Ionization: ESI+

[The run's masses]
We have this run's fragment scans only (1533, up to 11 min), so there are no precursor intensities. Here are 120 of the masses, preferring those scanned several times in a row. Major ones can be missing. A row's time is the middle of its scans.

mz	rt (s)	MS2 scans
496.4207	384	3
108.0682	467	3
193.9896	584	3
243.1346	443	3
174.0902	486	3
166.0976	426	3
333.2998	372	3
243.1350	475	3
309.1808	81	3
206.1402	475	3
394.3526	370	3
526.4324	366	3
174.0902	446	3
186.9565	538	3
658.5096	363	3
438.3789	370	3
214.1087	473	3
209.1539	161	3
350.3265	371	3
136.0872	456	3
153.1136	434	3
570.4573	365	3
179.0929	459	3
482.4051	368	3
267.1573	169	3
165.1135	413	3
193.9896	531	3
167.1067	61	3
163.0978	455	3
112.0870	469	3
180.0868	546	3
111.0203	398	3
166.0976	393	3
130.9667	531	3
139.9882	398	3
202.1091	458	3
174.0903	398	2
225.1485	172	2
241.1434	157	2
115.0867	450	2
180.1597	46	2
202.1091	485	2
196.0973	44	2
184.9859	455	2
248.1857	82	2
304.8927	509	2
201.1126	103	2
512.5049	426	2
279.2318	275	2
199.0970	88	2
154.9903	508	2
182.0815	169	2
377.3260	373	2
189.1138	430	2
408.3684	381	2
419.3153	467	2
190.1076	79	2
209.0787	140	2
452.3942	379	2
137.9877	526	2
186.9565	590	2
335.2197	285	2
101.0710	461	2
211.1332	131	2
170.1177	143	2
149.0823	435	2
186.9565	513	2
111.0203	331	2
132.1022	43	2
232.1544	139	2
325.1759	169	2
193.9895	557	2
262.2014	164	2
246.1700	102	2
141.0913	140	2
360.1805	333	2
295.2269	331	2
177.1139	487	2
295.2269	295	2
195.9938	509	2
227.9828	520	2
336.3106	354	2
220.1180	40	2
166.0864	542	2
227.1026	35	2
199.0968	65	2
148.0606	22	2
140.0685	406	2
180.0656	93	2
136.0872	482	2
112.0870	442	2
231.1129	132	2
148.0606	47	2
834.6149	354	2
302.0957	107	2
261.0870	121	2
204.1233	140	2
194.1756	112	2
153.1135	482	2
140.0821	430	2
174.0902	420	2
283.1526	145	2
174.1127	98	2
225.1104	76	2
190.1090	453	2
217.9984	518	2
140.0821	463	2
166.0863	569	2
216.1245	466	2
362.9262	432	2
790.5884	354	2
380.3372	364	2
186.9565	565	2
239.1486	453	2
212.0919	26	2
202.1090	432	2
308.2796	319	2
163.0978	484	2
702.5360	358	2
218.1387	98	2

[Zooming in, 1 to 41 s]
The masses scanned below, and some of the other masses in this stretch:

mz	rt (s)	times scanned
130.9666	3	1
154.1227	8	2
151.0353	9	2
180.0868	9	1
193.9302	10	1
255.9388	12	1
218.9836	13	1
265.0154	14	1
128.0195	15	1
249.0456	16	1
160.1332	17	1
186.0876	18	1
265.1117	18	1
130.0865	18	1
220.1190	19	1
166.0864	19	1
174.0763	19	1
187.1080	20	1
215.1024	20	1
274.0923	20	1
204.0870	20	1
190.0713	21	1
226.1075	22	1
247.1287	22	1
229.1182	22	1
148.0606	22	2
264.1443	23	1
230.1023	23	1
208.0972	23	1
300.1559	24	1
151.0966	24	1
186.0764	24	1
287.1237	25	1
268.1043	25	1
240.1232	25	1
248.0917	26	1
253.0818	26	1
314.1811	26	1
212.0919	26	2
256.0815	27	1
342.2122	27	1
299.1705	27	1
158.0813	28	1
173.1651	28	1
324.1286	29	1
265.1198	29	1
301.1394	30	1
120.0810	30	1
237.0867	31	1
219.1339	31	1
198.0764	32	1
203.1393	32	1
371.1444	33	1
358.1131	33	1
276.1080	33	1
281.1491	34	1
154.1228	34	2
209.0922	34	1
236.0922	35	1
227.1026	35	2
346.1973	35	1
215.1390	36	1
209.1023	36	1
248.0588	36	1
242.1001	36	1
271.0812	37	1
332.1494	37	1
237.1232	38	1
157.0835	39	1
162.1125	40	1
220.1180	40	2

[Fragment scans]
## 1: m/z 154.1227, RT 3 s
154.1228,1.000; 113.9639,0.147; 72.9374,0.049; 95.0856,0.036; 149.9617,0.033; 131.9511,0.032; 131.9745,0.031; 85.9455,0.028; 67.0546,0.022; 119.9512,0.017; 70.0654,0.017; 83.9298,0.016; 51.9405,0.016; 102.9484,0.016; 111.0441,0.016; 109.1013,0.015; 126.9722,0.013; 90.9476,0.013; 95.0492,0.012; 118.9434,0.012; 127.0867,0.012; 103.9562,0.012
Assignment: Reads as inorganic or metal-containing ion.

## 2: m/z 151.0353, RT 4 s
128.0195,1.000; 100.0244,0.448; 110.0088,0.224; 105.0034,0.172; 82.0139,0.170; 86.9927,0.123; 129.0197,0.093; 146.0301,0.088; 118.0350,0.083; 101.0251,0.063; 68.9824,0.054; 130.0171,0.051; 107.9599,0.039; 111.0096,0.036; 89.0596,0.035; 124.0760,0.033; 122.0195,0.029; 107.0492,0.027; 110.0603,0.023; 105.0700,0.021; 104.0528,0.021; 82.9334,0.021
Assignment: Likely magnesium adduct ion: MgC5H7N2O2+.

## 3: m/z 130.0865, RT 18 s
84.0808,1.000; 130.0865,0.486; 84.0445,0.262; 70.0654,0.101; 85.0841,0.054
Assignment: Composition C6H12NO2+; not identified further. Class: Carboxylic acids and derivatives. Possibly formed in the source.
Peak formulas, by exact mass:
130.0865 C6H12NO2+ (precursor)
84.0808 C5H10N+ (CH2O2 lost)
84.0445 C4H6NO+ (C2H6O lost)
70.0654 C4H8N+ (C2H4O2 lost)

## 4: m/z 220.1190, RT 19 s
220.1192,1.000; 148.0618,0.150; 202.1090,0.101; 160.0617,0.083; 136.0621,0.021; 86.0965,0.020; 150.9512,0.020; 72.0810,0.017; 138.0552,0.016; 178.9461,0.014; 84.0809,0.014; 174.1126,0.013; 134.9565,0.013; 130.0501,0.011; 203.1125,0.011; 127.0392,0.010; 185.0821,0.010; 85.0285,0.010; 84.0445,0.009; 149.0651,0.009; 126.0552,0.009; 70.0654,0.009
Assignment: [M+H]+ of C10H13N5O; probably Zeatin, CC(=CCNc1nc[nH]c2ncnc1-2)CO or a near isomer.
Peak formulas, by exact mass:
220.1192 C10H14N5O+ (precursor)
202.1090 C10H12N5+ (H2O lost)
185.0821 C10H9N4+ (H2O + NH3 lost)
160.0617 C7H6N5+ (C3H8O lost)
148.0618 C6H6N5+ (C4H8O lost)
136.0621 C5H6N5+ (C5H8O lost)
84.0809 C5H10N+
84.0445 C4H6NO+
72.0810 C4H10N+
70.0654 C4H8N+
Candidates for C10H13N5O [M+H]+, with the chance of each:
Zeatin, CC(=CCNc1nc[nH]c2ncnc1-2)CO (0.48)
1-(7H-purin-6-yl)piperidin-4-ol, OC1CCN(c2ncnc3nc[nH]c23)CC1 (0.06)
not listed (0.46)

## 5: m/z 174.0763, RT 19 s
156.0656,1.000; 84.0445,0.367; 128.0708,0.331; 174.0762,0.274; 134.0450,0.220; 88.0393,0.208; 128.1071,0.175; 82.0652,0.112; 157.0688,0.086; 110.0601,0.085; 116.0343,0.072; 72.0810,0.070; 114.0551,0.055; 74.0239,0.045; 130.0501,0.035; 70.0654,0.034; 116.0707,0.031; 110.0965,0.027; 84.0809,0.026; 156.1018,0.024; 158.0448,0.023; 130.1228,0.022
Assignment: C7H12NO4+; most likely C7H11NO4 as [M+H]+. No structure assigned.
Peak formulas, by exact mass:
174.0762 C7H12NO4+ (precursor)
156.0656 C7H10NO3+ (H2O lost)
134.0450 C4H8NO4+ (C3H4 lost)
128.0708 C6H10NO2+ (CH2O2 lost)
116.0343 C4H6NO3+ (C3H6O lost)
114.0551 C5H8NO2+ (C2H4O2 lost)
110.0601 C6H8NO+ (CH2O2 + H2O lost)
88.0393 C3H6NO2+ (C4H6O2 lost)
84.0445 C4H6NO+ (C3H6O3 lost)
82.0652 C5H8N+ (C2H4O4 lost)
74.0239 C2H4NO2+
72.0810 C4H10N+

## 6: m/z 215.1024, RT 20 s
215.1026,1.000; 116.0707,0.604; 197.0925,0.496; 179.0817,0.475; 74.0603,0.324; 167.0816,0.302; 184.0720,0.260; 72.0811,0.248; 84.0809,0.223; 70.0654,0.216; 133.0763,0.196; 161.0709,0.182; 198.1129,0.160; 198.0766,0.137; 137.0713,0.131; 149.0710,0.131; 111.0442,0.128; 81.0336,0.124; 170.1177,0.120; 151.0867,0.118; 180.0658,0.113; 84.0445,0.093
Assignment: C9H15N2O4+ fits the precursor's mass; [M+H]+ of C9H14N2O4. Structure not assigned.
Peak formulas, by exact mass:
215.1026 C9H15N2O4+ (precursor)
198.0766 C9H12NO4+ (NH3 lost)
197.0925 C9H13N2O3+ (H2O lost)
180.0658 C9H10NO3+ (H2O + NH3 lost)
179.0817 C9H11N2O2+ (2 H2O lost)
167.0816 C8H11N2O2+ (CH4O2 lost)
161.0709 C9H9N2O+ (3 H2O lost)
151.0867 C8H11N2O+ (CH2O2 + H2O lost)
149.0710 C8H9N2O+
137.0713 C7H9N2O+ (C2H6O3 lost)
133.0763 C8H9N2+
116.0707 C5H10NO2+ (C4H5NO2 lost)
111.0442 C6H7O2+
84.0809 C5H10N+
84.0445 C4H6NO+
81.0336 C5H5O+
74.0603 C3H8NO+
72.0811 C4H10N+
70.0654 C4H8N+

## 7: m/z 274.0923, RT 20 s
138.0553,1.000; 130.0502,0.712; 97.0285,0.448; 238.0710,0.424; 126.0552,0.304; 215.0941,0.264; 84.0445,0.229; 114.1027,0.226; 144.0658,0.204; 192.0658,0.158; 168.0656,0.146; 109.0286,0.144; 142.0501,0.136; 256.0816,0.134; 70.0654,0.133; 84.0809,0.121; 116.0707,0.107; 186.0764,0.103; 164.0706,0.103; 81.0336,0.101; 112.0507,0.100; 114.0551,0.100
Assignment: Tentative composition C11H16NO7+.
Peak formulas, by exact mass:
256.0816 C11H14NO6+ (H2O lost)
238.0710 C11H12NO5+ (2 H2O lost)
192.0658 C10H10NO3+
186.0764 C8H12NO4+ (C3H4O3 lost)
168.0656 C8H10NO3+
164.0706 C9H10NO2+
144.0658 C6H10NO3+
142.0501 C6H8NO3+
138.0553 C7H8NO2+
130.0502 C5H8NO3+
126.0552 C6H8NO2+
116.0707 C5H10NO2+
114.0551 C5H8NO2+
109.0286 C6H5O2+
97.0285 C5H5O2+
84.0809 C5H10N+
84.0445 C4H6NO+
81.0336 C5H5O+
70.0654 C4H8N+

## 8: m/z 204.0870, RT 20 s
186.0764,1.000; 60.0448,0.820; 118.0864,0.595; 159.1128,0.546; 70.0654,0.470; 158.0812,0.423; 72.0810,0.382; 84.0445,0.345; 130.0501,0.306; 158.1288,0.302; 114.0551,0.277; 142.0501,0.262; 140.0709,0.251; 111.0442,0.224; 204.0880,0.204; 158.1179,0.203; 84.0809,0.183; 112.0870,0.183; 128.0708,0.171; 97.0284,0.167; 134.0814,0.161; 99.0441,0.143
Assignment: Composition C8H14NO5+; not identified further.
Peak formulas, by exact mass:
204.0880 C8H14NO5+ (precursor)
186.0764 C8H12NO4+ (H2O lost)
158.0812 C7H12NO3+ (CH2O2 lost)
142.0501 C6H8NO3+ (C2H6O2 lost)
140.0709 C7H10NO2+ (CH2O2 + H2O lost)
134.0814 C5H12NO3+ (C3H2O2 lost)
130.0501 C5H8NO3+ (C3H6O2 lost)
128.0708 C6H10NO2+ (C2H4O3 lost)
118.0864 C5H12NO2+ (C3H2O3 lost)
114.0551 C5H8NO2+ (C3H6O3 lost)
111.0442 C6H7O2+ (C2H7NO3 lost)
99.0441 C5H7O2+
97.0284 C5H5O2+
84.0809 C5H10N+
84.0445 C4H6NO+
72.0810 C4H10N+
70.0654 C4H8N+
60.0448 C2H6NO+

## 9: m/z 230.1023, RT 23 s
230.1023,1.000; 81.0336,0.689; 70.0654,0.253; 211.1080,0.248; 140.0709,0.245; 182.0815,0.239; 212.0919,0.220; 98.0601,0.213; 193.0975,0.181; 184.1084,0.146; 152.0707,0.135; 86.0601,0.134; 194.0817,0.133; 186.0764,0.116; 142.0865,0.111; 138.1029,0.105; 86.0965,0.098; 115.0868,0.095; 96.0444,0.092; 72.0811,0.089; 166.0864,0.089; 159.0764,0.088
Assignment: Composition C10H16NO5+; not identified further.
Peak formulas, by exact mass:
230.1023 C10H16NO5+ (precursor)
212.0919 C10H14NO4+ (H2O lost)
194.0817 C10H12NO3+ (2 H2O lost)
186.0764 C8H12NO4+ (C2H4O lost)
182.0815 C9H12NO3+ (CH4O2 lost)
166.0864 C9H12NO2+ (CH2O2 + H2O lost)
152.0707 C8H10NO2+ (C2H6O3 lost)
142.0865 C7H12NO2+ (C3H4O3 lost)
140.0709 C7H10NO2+ (C3H6O3 lost)
98.0601 C5H8NO+
96.0444 C5H6NO+
86.0965 C5H12N+
86.0601 C4H8NO+
81.0336 C5H5O+
72.0811 C4H10N+
70.0654 C4H8N+

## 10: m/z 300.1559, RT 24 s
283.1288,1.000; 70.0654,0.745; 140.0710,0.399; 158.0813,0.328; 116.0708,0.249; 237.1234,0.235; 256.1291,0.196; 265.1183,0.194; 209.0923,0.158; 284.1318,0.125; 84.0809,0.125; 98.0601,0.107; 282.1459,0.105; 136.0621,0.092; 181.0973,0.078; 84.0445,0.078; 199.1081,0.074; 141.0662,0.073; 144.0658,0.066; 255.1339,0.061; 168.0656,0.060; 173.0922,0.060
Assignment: C13H22N3O5+; most likely C13H21N3O5 as [M+H]+. No structure assigned.
Peak formulas, by exact mass:
283.1288 C13H19N2O5+ (NH3 lost)
282.1459 C13H20N3O4+ (H2O lost)
265.1183 C13H17N2O4+ (H2O + NH3 lost)
256.1291 C11H18N3O4+ (C2H4O lost)
255.1339 C12H19N2O4+ (CH3NO lost)
237.1234 C12H17N2O3+ (CH5NO2 lost)
209.0923 C10H13N2O3+ (C3H9NO2 lost)
199.1081 C9H15N2O3+
181.0973 C9H13N2O2+
173.0922 C7H13N2O3+
168.0656 C8H10NO3+
158.0813 C7H12NO3+
144.0658 C6H10NO3+
141.0662 C6H9N2O2+
140.0710 C7H10NO2+
116.0708 C5H10NO2+
98.0601 C5H8NO+
84.0809 C5H10N+
84.0445 C4H6NO+
70.0654 C4H8N+

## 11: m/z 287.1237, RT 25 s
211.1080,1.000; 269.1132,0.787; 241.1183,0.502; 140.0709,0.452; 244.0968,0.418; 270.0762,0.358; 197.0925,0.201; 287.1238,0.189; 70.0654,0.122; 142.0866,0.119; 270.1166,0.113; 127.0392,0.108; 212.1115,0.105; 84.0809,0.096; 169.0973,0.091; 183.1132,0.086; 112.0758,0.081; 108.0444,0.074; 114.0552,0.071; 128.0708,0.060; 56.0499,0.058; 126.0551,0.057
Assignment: C12H19N2O6+; most likely C12H18N2O6 as [M+H]+. No structure assigned.
Peak formulas, by exact mass:
287.1238 C12H19N2O6+ (precursor)
269.1132 C12H17N2O5+ (H2O lost)
241.1183 C11H17N2O4+ (CH2O2 lost)
211.1080 C10H15N2O3+ (C2H4O3 lost)
197.0925 C9H13N2O3+ (C3H6O3 lost)
183.1132 C9H15N2O2+
169.0973 C8H13N2O2+
142.0866 C7H12NO2+
140.0709 C7H10NO2+
128.0708 C6H10NO2+
127.0392 C6H7O3+
126.0551 C6H8NO2+
114.0552 C5H8NO2+
112.0758 C6H10NO+
108.0444 C6H6NO+
84.0809 C5H10N+
70.0654 C4H8N+
56.0499 C3H6N+

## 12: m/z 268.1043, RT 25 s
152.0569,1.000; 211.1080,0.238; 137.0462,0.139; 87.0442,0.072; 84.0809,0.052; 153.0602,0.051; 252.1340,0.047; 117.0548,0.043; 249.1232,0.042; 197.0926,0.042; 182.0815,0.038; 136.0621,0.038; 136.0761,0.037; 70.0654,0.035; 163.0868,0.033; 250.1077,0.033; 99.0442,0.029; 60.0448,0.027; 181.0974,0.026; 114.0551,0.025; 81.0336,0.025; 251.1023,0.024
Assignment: C10H14N5O4+; most likely C10H13N5O4 as [M+H]+. No structure assigned. Class: Purine nucleosides.
Peak formulas, by exact mass:
197.0926 C9H13N2O3+ (CHN3O lost)
152.0569 C5H6N5O+
137.0462 C5H5N4O+
117.0548 C5H9O3+
87.0442 C4H7O2+
84.0809 C5H10N+
Candidates for C10H13N5O4 [M+H]+, with the chance of each:
2'-Deoxyguanosine, N=c1nc(O)c2ncn(C3CC(O)C(CO)O3)c2[nH]1 (0.22)
O=c1[nH]c(NC2CC(O)C(CO)O2)nc2nc[nH]c12 (0.06)
not listed (0.72)

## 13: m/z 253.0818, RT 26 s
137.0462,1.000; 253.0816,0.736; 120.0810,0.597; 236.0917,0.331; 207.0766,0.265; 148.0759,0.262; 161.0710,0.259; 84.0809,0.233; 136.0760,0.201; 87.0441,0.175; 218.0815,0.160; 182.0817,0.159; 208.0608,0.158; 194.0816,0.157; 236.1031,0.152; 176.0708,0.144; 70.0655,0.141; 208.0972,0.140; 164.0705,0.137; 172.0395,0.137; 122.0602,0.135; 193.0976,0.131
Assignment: Mass differences fit CH3NO to 208.0608, CH2O2 to 207.0766. Small ions: 137.0462 C5H5N4O+, 136.0760 C8H10NO+, 122.0602 C7H8NO+, 120.0810 C8H10N+, 87.0441 C4H7O2+, 84.0809 C5H10N+, 70.0655 C4H8N+. Often a marker: 136.0760 (tyrosine immonium), 120.0810 (phenylalanine immonium), 84.0809 (lysine or pipecolate immonium); isomers are possible. No confident formula. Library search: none.

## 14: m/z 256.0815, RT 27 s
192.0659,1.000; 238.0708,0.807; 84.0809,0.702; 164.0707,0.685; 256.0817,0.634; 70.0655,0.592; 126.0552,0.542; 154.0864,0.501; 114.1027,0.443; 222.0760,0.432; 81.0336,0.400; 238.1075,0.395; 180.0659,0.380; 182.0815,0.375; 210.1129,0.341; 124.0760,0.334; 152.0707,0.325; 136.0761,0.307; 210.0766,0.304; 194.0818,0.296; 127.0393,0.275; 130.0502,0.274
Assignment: C11H14NO6+; most likely C11H13NO6 as [M+H]+. No structure assigned.
Peak formulas, by exact mass:
256.0817 C11H14NO6+ (precursor)
238.0708 C11H12NO5+ (H2O lost)
210.0766 C10H12NO4+ (CH2O2 lost)
194.0818 C10H12NO3+ (CH2O3 lost)
192.0659 C10H10NO3+ (CH2O2 + H2O lost)
182.0815 C9H12NO3+ (C2H2O3 lost)
180.0659 C9H10NO3+ (C2H4O3 lost)
164.0707 C9H10NO2+ (C2H4O4 lost)
154.0864 C8H12NO2+
152.0707 C8H10NO2+
136.0761 C8H10NO+
130.0502 C5H8NO3+
127.0393 C6H7O3+
126.0552 C6H8NO2+
124.0760 C7H10NO+
84.0809 C5H10N+
81.0336 C5H5O+
70.0655 C4H8N+

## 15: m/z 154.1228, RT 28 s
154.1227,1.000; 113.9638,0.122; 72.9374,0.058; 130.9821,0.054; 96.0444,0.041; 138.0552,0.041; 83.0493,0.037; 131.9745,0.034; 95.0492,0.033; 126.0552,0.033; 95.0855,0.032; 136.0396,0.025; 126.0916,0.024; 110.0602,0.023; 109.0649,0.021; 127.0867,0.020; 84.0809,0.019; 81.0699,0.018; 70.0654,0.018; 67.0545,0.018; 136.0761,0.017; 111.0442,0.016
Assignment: Tentative composition C9H16NO+.

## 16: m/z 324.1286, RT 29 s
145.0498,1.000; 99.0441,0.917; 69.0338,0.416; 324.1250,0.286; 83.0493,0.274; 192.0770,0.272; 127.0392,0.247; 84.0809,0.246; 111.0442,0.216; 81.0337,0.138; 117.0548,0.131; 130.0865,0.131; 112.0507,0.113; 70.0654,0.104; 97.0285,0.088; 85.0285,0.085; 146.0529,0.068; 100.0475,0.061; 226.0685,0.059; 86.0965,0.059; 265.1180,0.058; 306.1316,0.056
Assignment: Composition C12H22NO9+; not identified further.
Peak formulas, by exact mass:
145.0498 C6H9O4+
127.0392 C6H7O3+
117.0548 C5H9O3+
111.0442 C6H7O2+
99.0441 C5H7O2+
97.0285 C5H5O2+
85.0285 C4H5O2+
83.0493 C5H7O+
81.0337 C5H5O+
69.0338 C4H5O+

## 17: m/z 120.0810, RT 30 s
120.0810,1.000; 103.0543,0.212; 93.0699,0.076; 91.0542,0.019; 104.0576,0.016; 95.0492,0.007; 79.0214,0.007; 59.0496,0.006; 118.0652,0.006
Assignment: Composition C8H10N+; not identified further.
Peak formulas, by exact mass:
120.0810 C8H10N+ (precursor)
103.0543 C8H7+ (NH3 lost)
93.0699 C7H9+ (HCN lost)
91.0542 C7H7+ (CH3N lost)

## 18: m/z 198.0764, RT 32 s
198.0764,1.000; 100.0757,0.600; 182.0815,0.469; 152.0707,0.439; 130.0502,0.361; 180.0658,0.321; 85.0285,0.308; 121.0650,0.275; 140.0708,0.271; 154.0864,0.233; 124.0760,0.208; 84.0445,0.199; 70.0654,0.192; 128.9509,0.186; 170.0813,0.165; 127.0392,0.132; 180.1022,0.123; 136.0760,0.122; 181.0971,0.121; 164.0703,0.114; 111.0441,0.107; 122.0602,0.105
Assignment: Level 4: C9H11NO4 | [M+H]+.
Peak formulas, by exact mass:
198.0764 C9H12NO4+ (precursor)
180.0658 C9H10NO3+ (H2O lost)
170.0813 C8H12NO3+ (CO lost)
154.0864 C8H12NO2+ (CO2 lost)
152.0707 C8H10NO2+ (CH2O2 lost)
140.0708 C7H10NO2+ (C2H2O2 lost)
136.0760 C8H10NO+ (CH2O3 lost)
130.0502 C5H8NO3+ (C4H4O lost)
127.0392 C6H7O3+ (C3H5NO lost)
124.0760 C7H10NO+ (C2H2O3 lost)
122.0602 C7H8NO+ (C2H4O3 lost)
121.0650 C8H9O+ (CH3NO3 lost)
111.0441 C6H7O2+ (C3H5NO2 lost)
100.0757 C5H10NO+ (C4H2O3 lost)
85.0285 C4H5O2+
84.0445 C4H6NO+
70.0654 C4H8N+

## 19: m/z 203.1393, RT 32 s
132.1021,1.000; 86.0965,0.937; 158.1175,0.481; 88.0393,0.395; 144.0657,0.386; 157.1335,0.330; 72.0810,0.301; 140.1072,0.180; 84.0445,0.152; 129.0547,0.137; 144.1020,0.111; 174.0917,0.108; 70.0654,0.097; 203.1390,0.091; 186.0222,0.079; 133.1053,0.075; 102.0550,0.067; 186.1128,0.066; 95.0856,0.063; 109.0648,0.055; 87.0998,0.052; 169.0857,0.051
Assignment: C9H19N2O3+; most likely C9H18N2O3 as [M+H]+. No structure assigned. Class: Carboxylic acids and derivatives.
Peak formulas, by exact mass:
203.1390 C9H19N2O3+ (precursor)
186.1128 C9H16NO3+ (NH3 lost)
158.1175 C8H16NO2+ (CH3NO lost)
157.1335 C8H17N2O+ (CH2O2 lost)
144.1020 C7H14NO2+ (C2H5NO lost)
144.0657 C6H10NO3+ (C3H9N lost)
140.1072 C8H14NO+ (CH5NO2 lost)
132.1021 C6H14NO2+ (C3H5NO lost)
129.0547 C6H9O3+ (C3H10N2 lost)
109.0648 C7H9O+
102.0550 C4H8NO2+
95.0856 C7H11+
88.0393 C3H6NO2+
86.0965 C5H12N+
84.0445 C4H6NO+
72.0810 C4H10N+
70.0654 C4H8N+
Candidates for C9H18N2O3 [M+H]+, with the chance of each:
Ala-Leu, CC(C)CC(NC(=O)C(C)N)C(=O)O (0.07)
2-(3-aminopropanoylamino)-3-methylpentanoic acid, CCC(C)C(NC(=O)CCN)C(=O)O (0.05)
Ala-Ile, CCC(C)C(NC(=O)C(C)N)C(=O)O (0.04)
not listed (0.84)

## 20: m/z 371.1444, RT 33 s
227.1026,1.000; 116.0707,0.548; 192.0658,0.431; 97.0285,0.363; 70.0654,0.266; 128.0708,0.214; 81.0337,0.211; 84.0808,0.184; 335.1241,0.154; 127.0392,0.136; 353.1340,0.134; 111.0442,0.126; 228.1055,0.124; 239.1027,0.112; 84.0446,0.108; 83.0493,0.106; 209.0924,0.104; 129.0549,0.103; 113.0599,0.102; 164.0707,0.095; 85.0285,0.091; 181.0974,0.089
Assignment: Composition C16H23N2O8+; not identified further.
Peak formulas, by exact mass:
353.1340 C16H21N2O7+ (H2O lost)
335.1241 C16H19N2O6+ (2 H2O lost)
239.1027 C11H15N2O4+
227.1026 C10H15N2O4+
209.0924 C10H13N2O3+
192.0658 C10H10NO3+
181.0974 C9H13N2O2+
164.0707 C9H10NO2+
129.0549 C6H9O3+
128.0708 C6H10NO2+
127.0392 C6H7O3+
116.0707 C5H10NO2+
113.0599 C6H9O2+
111.0442 C6H7O2+
97.0285 C5H5O2+
85.0285 C4H5O2+
84.0808 C5H10N+
84.0446 C4H6NO+
83.0493 C5H7O+
81.0337 C5H5O+
70.0654 C4H8N+

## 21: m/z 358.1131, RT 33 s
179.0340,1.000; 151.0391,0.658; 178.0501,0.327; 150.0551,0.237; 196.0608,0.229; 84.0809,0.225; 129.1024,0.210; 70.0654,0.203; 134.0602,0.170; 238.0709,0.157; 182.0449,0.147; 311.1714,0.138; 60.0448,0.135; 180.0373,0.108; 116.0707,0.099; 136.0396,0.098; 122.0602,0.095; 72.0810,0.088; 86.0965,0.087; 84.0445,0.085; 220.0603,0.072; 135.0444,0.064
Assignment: Composition C15H20NO9+; not identified further.
Peak formulas, by exact mass:
238.0709 C11H12NO5+
220.0603 C11H10NO4+
196.0608 C9H10NO4+
182.0449 C8H8NO4+
179.0340 C9H7O4+
178.0501 C9H8NO3+
151.0391 C8H7O3+
150.0551 C8H8NO2+
136.0396 C7H6NO2+
135.0444 C8H7O2+
134.0602 C8H8NO+
122.0602 C7H8NO+
116.0707 C5H10NO2+
86.0965 C5H12N+
84.0809 C5H10N+
84.0445 C4H6NO+
72.0810 C4H10N+
70.0654 C4H8N+
60.0448 C2H6NO+

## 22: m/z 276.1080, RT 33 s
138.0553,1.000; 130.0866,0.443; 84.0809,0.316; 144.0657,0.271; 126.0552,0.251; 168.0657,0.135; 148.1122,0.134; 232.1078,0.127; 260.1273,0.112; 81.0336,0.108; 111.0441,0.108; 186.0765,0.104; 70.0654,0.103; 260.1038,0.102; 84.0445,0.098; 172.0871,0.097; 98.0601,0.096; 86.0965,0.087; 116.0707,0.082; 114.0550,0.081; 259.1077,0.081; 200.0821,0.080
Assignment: Composition C11H18NO7+; not identified further.
Peak formulas, by exact mass:
186.0765 C8H12NO4+ (C3H6O3 lost)
168.0657 C8H10NO3+
144.0657 C6H10NO3+
138.0553 C7H8NO2+
130.0866 C6H12NO2+
126.0552 C6H8NO2+
116.0707 C5H10NO2+
114.0550 C5H8NO2+
111.0441 C6H7O2+
98.0601 C5H8NO+
86.0965 C5H12N+
84.0809 C5H10N+
84.0445 C4H6NO+
81.0336 C5H5O+
70.0654 C4H8N+
Candidates, with the chance of each:
N-Acetylmuramic Acid, CC(=O)NC1C(O)OC(CO)C(O)C1OC(C)C(=O)O as [M+H-H2O]+ (0.28)
CC(O)=NC1C2OCC(O2)C(O)C1OC(C)C(=O)O as [M+H]+ (0.25)
C=CC(=O)N(C(C)=O)C1C(O)OC(CO)C(O)C1O as [M+H]+ (0.23)
not listed (0.24)

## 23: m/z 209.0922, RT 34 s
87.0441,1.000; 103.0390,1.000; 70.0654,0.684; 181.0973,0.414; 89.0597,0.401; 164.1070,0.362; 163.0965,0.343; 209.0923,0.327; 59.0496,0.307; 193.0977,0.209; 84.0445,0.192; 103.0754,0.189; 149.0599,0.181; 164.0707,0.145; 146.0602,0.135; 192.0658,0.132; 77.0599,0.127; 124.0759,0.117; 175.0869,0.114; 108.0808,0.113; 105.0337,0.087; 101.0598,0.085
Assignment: Composition C10H13N2O3+; not identified further.
Peak formulas, by exact mass:
209.0923 C10H13N2O3+ (precursor)
192.0658 C10H10NO3+ (NH3 lost)
181.0973 C9H13N2O2+ (CO lost)
164.0707 C9H10NO2+ (CH3NO lost)
149.0599 C9H9O2+ (CH4N2O lost)
146.0602 C9H8NO+ (CH5NO2 lost)
124.0759 C7H10NO+ (C3H3NO2 lost)
108.0808 C7H10N+
105.0337 C7H5O+
103.0390 C4H7O3+
101.0598 C5H9O2+
89.0597 C4H9O2+
87.0441 C4H7O2+
84.0445 C4H6NO+
77.0599 C3H9O2+
70.0654 C4H8N+
59.0496 C3H7O+

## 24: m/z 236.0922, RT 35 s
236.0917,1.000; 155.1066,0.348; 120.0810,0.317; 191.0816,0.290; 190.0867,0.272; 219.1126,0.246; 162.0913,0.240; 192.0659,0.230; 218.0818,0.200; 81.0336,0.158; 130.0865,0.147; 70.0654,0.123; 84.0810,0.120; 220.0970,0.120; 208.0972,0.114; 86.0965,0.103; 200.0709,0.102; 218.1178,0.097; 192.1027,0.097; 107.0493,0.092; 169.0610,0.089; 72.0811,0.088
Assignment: Tentative composition C12H14NO4+.
Peak formulas, by exact mass:
236.0917 C12H14NO4+ (precursor)
218.0818 C12H12NO3+ (H2O lost)
208.0972 C11H14NO3+ (CO lost)
200.0709 C12H10NO2+ (2 H2O lost)
192.1027 C11H14NO2+ (CO2 lost)
192.0659 C10H10NO3+ (C2H4O lost)
190.0867 C11H12NO2+ (CH2O2 lost)
162.0913 C10H12NO+ (C2H2O3 lost)
120.0810 C8H10N+
107.0493 C7H7O+
84.0810 C5H10N+
81.0336 C5H5O+
72.0811 C4H10N+
70.0654 C4H8N+

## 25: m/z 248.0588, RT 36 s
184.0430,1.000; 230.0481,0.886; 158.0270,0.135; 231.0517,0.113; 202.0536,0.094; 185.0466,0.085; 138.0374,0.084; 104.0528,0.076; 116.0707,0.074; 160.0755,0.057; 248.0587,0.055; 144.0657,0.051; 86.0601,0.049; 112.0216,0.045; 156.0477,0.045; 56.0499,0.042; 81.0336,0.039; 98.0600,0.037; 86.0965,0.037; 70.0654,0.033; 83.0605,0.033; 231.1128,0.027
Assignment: C9H14NO5S+; most likely C9H13NO5S as [M+H]+. No structure assigned. Class: Carboxylic acids and derivatives.
Peak formulas, by exact mass:
248.0587 C9H14NO5S+ (precursor)
230.0481 C9H12NO4S+ (H2O lost)
202.0536 C8H12NO3S+ (CH2O2 lost)
184.0430 C8H10NO2S+ (CH2O2 + H2O lost)
158.0270 C6H8NO2S+ (C3H6O3 lost)
156.0477 C7H10NOS+ (C2H4O4 lost)
144.0657 C6H10NO3+
138.0374 C7H8NS+
116.0707 C5H10NO2+
112.0216 C5H6NS+
104.0528 C4H10NS+
86.0601 C4H8NO+
56.0499 C3H6N+
Candidates for C9H13NO5S [M+H]+, with the chance of each:
CSCCC(NC(=O)C=CC(=O)O)C(=O)O (0.33)
C=C(C(=O)O)C(=O)NC(CCSC)C(=O)O (in silico) (0.04)
not listed (0.63)

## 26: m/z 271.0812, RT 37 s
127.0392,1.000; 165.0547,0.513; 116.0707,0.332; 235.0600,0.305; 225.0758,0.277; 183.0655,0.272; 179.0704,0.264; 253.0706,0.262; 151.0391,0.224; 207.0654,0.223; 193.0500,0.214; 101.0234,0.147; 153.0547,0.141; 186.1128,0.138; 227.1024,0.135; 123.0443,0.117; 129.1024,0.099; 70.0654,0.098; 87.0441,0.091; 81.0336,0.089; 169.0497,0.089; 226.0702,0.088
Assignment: Composition C12H15O7+; not identified further.
Peak formulas, by exact mass:
253.0706 C12H13O6+ (H2O lost)
235.0600 C12H11O5+ (2 H2O lost)
225.0758 C11H13O5+ (CH2O2 lost)
207.0654 C11H11O4+ (CH2O2 + H2O lost)
193.0500 C10H9O4+ (C2H6O3 lost)
183.0655 C9H11O4+ (C3H4O3 lost)
179.0704 C10H11O3+ (C2H4O4 lost)
169.0497 C8H9O4+
165.0547 C9H9O3+
153.0547 C8H9O3+
151.0391 C8H7O3+
127.0392 C6H7O3+
123.0443 C7H7O2+
101.0234 C4H5O3+
87.0441 C4H7O2+
81.0336 C5H5O+

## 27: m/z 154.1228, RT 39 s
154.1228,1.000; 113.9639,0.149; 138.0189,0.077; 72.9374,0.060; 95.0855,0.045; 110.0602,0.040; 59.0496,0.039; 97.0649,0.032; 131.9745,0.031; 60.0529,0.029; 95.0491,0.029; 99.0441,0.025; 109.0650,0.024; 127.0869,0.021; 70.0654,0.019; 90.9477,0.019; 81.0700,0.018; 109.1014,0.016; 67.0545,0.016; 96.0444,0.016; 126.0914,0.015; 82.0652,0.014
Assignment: Tentative composition C9H16NO+.

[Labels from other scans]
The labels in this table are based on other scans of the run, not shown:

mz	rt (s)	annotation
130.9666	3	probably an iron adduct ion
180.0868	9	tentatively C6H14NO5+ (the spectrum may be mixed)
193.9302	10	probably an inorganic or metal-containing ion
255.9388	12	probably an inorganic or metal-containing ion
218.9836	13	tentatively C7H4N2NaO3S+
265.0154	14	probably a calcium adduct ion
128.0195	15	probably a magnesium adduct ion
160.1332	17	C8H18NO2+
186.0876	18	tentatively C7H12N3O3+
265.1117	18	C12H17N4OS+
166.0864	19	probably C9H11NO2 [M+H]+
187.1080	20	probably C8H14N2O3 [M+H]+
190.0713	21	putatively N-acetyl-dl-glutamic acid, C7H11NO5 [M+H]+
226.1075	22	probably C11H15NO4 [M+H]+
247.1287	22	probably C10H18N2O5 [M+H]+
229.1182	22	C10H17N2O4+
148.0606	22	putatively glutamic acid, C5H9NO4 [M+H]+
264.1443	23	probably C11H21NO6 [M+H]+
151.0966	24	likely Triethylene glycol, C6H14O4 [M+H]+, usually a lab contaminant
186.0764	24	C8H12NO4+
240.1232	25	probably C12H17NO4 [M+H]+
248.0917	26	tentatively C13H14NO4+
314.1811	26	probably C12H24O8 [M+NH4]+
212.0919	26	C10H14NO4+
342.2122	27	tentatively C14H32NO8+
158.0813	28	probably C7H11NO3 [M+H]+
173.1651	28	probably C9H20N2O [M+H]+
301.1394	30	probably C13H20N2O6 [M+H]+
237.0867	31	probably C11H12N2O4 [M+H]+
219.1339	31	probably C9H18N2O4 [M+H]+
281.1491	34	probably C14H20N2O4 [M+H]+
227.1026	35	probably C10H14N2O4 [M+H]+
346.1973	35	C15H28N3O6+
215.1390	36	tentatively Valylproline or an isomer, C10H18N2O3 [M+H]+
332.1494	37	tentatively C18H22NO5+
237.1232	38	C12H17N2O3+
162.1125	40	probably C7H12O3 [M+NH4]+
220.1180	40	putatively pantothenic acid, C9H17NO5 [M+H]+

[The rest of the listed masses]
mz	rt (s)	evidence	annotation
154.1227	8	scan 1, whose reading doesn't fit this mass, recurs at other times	unlabelled (perhaps background, or a peak's tail)
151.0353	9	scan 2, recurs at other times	probably a magnesium adduct ion (perhaps background, or a peak's tail)
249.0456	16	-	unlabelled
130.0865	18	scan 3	C6H12NO2+
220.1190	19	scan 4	likely Zeatin or an isomer, C10H13N5O [M+H]+
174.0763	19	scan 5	probably C7H11NO4 [M+H]+
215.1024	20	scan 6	probably C9H14N2O4 [M+H]+
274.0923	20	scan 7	tentatively C11H16NO7+
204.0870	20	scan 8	C8H14NO5+
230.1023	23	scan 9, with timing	probably [M+H-NH3]+ of the molecule that gives 247.1287 (C10H18N2O5)
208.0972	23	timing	probably [M+H-H2O]+ of the molecule that gives 226.1075 (C11H15NO4)
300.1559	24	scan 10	probably C13H21N3O5 [M+H]+
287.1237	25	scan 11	probably C12H18N2O6 [M+H]+
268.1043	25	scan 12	probably C10H13N5O4 [M+H]+
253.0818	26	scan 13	unlabelled
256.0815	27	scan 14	probably C11H13NO6 [M+H]+
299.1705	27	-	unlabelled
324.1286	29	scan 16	C12H22NO9+
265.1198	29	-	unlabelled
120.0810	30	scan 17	C8H10N+
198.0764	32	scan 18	probably C9H11NO4 [M+H]+
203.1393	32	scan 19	probably C9H18N2O3 [M+H]+
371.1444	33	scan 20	C16H23N2O8+
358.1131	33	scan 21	C15H20NO9+
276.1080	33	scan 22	C11H18NO7+
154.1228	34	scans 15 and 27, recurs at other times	tentatively C9H16NO+ (perhaps background, or a peak's tail)
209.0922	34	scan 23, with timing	probably [M+H-H2O]+ of the molecule that gives 227.1026 (C10H14N2O4)
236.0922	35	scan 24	tentatively C12H14NO4+
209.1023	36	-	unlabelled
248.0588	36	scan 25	probably C9H13NO5S [M+H]+
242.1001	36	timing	probably [M+Na]+ of the molecule that gives 220.1180 (putatively pantothenic acid)
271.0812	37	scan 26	C12H15O7+
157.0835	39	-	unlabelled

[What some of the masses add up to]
- At 22 s, 2 masses probably come from one molecule, C11H15NO4: 226.1075 [M+H]+ and 208.0972 [M+H-H2O]+.
- At 22 s, 2 masses probably come from one molecule, C10H18N2O5: 247.1287 [M+H]+ and 230.1023 [M+H-NH3]+.
- At 35 s, 2 masses probably come from one molecule, C10H14N2O4: 227.1026 [M+H]+ and 209.0922 [M+H-H2O]+.
- At 40 s, 2 masses probably come from one molecule, putatively pantothenic acid (C9H17NO5): 220.1180 [M+H]+ and 242.1001 [M+Na]+.